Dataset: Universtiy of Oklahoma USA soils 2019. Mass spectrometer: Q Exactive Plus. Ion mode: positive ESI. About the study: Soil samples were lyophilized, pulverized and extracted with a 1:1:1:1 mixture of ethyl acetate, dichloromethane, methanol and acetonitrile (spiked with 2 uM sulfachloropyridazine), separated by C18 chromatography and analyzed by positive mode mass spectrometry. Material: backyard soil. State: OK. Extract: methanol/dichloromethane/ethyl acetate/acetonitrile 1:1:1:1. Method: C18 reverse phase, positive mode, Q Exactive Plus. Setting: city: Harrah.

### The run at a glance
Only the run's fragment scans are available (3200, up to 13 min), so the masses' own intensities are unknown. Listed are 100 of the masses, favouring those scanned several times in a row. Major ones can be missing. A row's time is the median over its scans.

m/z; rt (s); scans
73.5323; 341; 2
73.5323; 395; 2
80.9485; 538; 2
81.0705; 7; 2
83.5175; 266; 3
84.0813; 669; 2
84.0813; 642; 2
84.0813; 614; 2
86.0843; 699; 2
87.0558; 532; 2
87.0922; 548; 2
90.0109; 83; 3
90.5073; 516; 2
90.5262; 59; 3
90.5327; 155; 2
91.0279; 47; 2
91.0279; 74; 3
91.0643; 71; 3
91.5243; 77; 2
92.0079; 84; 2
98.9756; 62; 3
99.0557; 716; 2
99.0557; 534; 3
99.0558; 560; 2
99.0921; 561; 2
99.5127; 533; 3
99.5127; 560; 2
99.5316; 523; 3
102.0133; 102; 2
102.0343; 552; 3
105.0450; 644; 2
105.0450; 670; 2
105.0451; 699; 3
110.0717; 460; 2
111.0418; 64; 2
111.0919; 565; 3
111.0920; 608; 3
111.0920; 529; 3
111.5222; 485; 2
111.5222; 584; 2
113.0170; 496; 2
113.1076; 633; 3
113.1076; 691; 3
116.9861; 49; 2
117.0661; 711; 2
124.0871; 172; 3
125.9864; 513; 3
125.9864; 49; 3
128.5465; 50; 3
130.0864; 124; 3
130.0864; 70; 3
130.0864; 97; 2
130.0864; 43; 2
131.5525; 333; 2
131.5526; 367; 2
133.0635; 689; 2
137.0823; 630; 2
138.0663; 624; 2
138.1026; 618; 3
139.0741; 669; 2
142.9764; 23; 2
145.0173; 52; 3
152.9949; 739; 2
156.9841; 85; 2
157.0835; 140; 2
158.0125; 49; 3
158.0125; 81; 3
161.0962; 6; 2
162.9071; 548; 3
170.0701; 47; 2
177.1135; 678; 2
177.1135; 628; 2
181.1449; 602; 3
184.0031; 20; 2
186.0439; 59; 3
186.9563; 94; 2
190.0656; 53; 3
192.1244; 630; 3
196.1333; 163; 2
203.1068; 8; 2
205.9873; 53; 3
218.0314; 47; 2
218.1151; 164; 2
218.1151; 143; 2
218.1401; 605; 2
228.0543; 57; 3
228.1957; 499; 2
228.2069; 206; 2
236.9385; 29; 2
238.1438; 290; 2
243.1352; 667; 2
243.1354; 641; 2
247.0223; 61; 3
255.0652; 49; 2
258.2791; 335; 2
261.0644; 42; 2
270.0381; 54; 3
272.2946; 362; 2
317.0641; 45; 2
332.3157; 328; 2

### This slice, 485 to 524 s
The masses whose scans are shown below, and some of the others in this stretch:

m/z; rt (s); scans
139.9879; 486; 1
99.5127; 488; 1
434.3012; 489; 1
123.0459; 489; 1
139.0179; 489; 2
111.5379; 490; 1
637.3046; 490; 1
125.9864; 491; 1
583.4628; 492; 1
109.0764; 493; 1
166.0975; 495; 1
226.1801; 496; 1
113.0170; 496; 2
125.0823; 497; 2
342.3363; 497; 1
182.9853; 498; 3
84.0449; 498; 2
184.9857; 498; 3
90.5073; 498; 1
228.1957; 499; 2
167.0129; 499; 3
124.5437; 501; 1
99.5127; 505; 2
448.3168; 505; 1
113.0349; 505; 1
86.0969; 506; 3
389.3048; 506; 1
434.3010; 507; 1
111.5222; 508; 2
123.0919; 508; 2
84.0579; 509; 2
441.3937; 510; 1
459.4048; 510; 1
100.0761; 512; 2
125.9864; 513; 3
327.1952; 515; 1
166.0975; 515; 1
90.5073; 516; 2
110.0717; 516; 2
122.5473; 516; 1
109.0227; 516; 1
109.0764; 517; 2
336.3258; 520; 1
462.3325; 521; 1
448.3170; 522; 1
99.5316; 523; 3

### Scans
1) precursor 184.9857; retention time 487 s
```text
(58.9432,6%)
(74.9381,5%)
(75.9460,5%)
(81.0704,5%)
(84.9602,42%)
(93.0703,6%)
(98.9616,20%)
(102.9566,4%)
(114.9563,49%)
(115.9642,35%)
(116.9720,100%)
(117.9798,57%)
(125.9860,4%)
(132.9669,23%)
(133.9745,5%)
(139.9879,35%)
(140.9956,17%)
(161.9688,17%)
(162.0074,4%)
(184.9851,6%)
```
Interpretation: Reads as inorganic or metal-containing ion. Confidence 0.80.

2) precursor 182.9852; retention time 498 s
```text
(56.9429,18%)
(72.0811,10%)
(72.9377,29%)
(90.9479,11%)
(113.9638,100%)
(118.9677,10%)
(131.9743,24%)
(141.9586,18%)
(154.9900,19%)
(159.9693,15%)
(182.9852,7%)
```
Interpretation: Reads as inorganic or metal-containing ion. Confidence 0.80.

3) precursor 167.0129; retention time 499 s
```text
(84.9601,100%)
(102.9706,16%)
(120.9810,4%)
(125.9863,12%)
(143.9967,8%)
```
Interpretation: Likely calcium adduct ion: CaC5H7N2O2+. Confidence 0.89.

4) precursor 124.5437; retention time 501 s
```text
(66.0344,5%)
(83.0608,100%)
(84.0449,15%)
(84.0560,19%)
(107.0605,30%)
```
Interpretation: Unassigned.

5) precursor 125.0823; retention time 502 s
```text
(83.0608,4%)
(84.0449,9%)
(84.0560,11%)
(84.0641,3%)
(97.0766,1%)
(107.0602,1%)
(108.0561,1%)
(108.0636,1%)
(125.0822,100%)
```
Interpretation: By mass alone: 97.0766 C5H9N2+, 84.0449 C4H6NO+, 83.0608 C4H7N2+. Possible markers: 84.0449 (glutamate or glutamine fragment).

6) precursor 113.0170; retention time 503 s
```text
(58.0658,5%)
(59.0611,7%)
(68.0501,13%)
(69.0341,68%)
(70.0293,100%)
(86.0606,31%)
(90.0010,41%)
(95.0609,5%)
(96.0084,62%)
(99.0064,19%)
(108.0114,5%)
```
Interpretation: Unknown.

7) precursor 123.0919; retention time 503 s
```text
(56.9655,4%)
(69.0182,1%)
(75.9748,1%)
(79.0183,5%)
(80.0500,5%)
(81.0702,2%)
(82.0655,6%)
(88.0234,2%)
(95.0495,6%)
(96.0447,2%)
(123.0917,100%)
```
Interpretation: The ion is C7H11N2+. A better scan would help confirm this.

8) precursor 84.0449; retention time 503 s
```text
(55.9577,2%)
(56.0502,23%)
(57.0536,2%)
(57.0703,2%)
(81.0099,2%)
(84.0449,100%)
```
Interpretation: Best ion formula, uncertain: C4H6NO+. Confidence 0.62.
Peak formulas, by exact mass:
56.0502: C3H6N+ loss of CO
84.0449: precursor

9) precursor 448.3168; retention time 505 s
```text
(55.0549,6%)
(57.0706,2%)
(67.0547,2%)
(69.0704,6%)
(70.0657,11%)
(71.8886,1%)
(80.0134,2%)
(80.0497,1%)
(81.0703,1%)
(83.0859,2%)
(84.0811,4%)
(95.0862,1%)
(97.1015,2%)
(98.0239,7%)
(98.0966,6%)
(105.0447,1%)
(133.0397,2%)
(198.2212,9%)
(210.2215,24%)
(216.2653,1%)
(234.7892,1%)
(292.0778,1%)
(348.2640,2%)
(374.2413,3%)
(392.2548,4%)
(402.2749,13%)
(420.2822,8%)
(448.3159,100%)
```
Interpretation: Best ion formula, uncertain: C25H42N3O4+. Confidence 0.50.
Peak formulas, by exact mass:
55.0549: C4H7+
57.0706: C4H9+
67.0547: C5H7+
69.0704: C5H9+
70.0657: C4H8N+
80.0134: C4H2NO+
80.0497: C5H6N+
81.0703: C6H9+
83.0859: C6H11+
84.0811: C5H10N+
95.0862: C7H11+
97.1015: C7H13+
98.0239: C4H4NO2+
98.0966: C6H12N+
105.0447: C6H5N2+
133.0397: C7H5N2O+
198.2212: C13H28N+
210.2215: C14H28N+
348.2640: C20H34N3O2+ loss of C5H8O2
392.2548: C21H34N3O4+ loss of C4H8
402.2749: C23H36N3O3+ loss of C2H6O
448.3159: precursor

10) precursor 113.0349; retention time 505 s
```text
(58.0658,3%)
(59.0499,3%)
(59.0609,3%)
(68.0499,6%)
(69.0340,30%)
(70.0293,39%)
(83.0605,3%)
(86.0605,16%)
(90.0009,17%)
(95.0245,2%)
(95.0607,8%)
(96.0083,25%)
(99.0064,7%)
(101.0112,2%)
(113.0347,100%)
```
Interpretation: Tentatively Uracil, O=c1cc[nH]c(=O)[nH]1 (C4H4N2O2, [M+H]+).

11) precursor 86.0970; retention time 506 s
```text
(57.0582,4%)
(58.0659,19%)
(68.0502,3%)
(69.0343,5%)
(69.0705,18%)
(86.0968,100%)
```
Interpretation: Ion C5H12N+, likely [M+H]+ of C5H11N; structure open. Confidence 0.89.
Structure candidates for C5H11N [M+H]+, most likely first:
Piperidine, C1CCNCC1, p=0.40
3-methylbutan-1-imine, CC(C)CC=N, p=0.10
2-methylbutan-1-imine, CCC(C)C=N, p=0.04
something else, p=0.46
Peak formulas, by exact mass:
58.0659: C3H8N+ loss of C2H4
69.0705: C5H9+ loss of NH3
86.0968: precursor

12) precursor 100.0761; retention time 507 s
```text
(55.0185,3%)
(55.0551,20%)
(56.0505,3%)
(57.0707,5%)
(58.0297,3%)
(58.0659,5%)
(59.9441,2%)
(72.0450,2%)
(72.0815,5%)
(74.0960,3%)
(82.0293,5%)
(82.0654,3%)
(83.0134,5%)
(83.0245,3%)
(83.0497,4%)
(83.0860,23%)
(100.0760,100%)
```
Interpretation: Ion C5H10NO+, likely [M+H]+ of C5H9NO; structure open. Confidence 0.70.
Peak formulas, by exact mass:
55.0185: C3H3O+ loss of C2H7N
55.0551: C4H7+ loss of CH3NO
56.0505: C3H6N+ loss of C2H4O
57.0707: C4H9+ loss of HNCO
58.0297: C2H4NO+ loss of C3H6
58.0659: C3H8N+ loss of C2H2O
72.0450: C3H6NO+ loss of C2H4
72.0815: C4H10N+ loss of CO
82.0654: C5H8N+ loss of H2O
83.0497: C5H7O+ loss of NH3
100.0760: precursor

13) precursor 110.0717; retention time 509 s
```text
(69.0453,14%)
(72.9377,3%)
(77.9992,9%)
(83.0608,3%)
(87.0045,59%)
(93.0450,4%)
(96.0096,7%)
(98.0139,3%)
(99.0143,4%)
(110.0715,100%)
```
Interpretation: Ion C5H8N3+, likely [M+H]+ of C5H7N3; structure open.

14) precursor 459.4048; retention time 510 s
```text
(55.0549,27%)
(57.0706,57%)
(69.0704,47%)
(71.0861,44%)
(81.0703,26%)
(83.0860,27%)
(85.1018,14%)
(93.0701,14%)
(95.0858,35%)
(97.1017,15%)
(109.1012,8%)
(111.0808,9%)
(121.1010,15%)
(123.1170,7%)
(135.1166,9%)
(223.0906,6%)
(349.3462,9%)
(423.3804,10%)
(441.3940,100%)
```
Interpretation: Tentatively the lipid MG 24:0;O (C27H54O5, [M+H]+). Confidence 0.56.
Peak formulas, by exact mass:
55.0549: C4H7+
57.0706: C4H9+
69.0704: C5H9+
71.0861: C5H11+
81.0703: C6H9+
83.0860: C6H11+
85.1018: C6H13+
93.0701: C7H9+
95.0858: C7H11+
97.1017: C7H13+
109.1012: C8H13+
111.0808: C7H11O+
121.1010: C9H13+
123.1170: C9H15+
135.1166: C10H15+
349.3462: C24H45O+
441.3940: C27H53O4+ loss of H2O

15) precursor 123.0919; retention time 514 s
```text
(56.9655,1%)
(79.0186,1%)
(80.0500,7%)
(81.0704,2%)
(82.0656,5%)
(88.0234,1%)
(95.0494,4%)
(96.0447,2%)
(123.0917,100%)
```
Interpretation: The ion is C7H11N2+. A better scan would help confirm this. Confidence 0.94.
Peak formulas, by exact mass:
80.0500: C5H6N+ loss of C2H5N
81.0704: C6H9+ loss of CH2N2
82.0656: C5H8N+ loss of C2H3N
123.0917: precursor

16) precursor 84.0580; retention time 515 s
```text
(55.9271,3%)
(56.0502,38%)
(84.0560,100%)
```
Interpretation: Best ion formula, uncertain: C3H6N3+.

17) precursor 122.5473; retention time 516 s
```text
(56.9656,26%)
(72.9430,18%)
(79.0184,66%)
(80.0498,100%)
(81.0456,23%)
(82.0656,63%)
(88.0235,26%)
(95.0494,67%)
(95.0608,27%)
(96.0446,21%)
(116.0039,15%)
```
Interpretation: No annotation.

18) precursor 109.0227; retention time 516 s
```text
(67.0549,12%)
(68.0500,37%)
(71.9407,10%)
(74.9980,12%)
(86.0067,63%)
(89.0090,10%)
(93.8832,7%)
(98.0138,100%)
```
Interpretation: Not annotated.

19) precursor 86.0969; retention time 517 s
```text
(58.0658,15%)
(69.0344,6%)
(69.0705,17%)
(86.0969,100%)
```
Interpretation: Ion C5H12N+, likely [M+H]+ of C5H11N; structure open. Confidence 0.90.
Structure candidates for C5H11N [M+H]+, most likely first:
Piperidine, C1CCNCC1, p=0.20
3-methylbutan-1-imine, CC(C)CC=N, p=0.10
2-methylbutan-1-imine, CCC(C)C=N, p=0.04
something else, p=0.66
Peak formulas, by exact mass:
58.0658: C3H8N+ loss of C2H4
69.0705: C5H9+ loss of NH3
86.0969: precursor

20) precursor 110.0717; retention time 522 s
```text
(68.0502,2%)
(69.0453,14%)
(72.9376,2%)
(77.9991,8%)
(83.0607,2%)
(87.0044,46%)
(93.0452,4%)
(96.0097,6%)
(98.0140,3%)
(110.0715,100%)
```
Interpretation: Ion C5H8N3+, likely [M+H]+ of C5H7N3; structure open.

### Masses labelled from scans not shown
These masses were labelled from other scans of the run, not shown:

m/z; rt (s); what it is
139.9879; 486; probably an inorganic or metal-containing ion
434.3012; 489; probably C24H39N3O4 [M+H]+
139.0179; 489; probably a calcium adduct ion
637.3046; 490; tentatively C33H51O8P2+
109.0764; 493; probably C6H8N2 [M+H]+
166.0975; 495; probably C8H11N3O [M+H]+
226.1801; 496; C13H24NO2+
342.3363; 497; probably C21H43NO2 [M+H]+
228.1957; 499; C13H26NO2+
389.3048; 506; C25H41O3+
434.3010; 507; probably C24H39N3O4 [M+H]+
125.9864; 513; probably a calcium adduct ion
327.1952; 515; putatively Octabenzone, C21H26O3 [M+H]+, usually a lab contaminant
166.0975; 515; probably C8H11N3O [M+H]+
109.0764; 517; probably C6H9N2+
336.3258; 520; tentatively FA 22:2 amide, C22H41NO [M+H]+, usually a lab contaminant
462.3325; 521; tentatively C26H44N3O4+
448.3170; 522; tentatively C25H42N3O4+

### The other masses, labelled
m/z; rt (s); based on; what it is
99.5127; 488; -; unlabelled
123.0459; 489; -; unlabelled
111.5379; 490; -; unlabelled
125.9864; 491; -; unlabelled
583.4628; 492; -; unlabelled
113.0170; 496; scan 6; unlabelled
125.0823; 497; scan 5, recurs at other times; unlabelled (perhaps background, or a peak's tail)
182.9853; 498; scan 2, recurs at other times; probably an inorganic or metal-containing ion (perhaps background, or a peak's tail)
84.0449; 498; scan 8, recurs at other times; tentatively C4H6NO+ (perhaps background, or a peak's tail)
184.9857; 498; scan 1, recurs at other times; probably an inorganic or metal-containing ion (perhaps background, or a peak's tail)
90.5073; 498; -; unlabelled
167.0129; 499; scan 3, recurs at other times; probably a calcium adduct ion (perhaps background, or a peak's tail)
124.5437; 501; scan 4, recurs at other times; unlabelled (perhaps background, or a peak's tail)
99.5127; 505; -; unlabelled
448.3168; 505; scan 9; tentatively C25H42N3O4+
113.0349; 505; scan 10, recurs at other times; tentatively Uracil, C4H4N2O2 [M+H]+ (perhaps background, or a peak's tail)
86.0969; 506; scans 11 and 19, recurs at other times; probably C5H11N [M+H]+ (perhaps background, or a peak's tail)
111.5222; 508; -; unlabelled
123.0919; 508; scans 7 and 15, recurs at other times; probably C7H11N2+ (perhaps background, or a peak's tail)
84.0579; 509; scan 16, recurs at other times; tentatively C3H6N3+ (perhaps background, or a peak's tail)
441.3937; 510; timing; probably [M+H-H2O]+ of the molecule that gives 459.4048 (tentatively MG 24:0;O)
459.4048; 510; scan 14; tentatively MG 24:0;O, C27H54O5 [M+H]+
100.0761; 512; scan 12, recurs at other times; probably C5H9NO [M+H]+ (perhaps background, or a peak's tail)
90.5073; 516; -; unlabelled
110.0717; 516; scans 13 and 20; probably C5H7N3 [M+H]+
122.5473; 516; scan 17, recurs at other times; unlabelled (perhaps background, or a peak's tail)
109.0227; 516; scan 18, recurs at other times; unlabelled (perhaps background, or a peak's tail)
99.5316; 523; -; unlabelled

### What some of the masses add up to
- At 510 s, 2 masses probably come from one molecule, tentatively MG 24:0;O (C27H54O5): 459.4048 [M+H]+ and 441.3937 [M+H-H2O]+.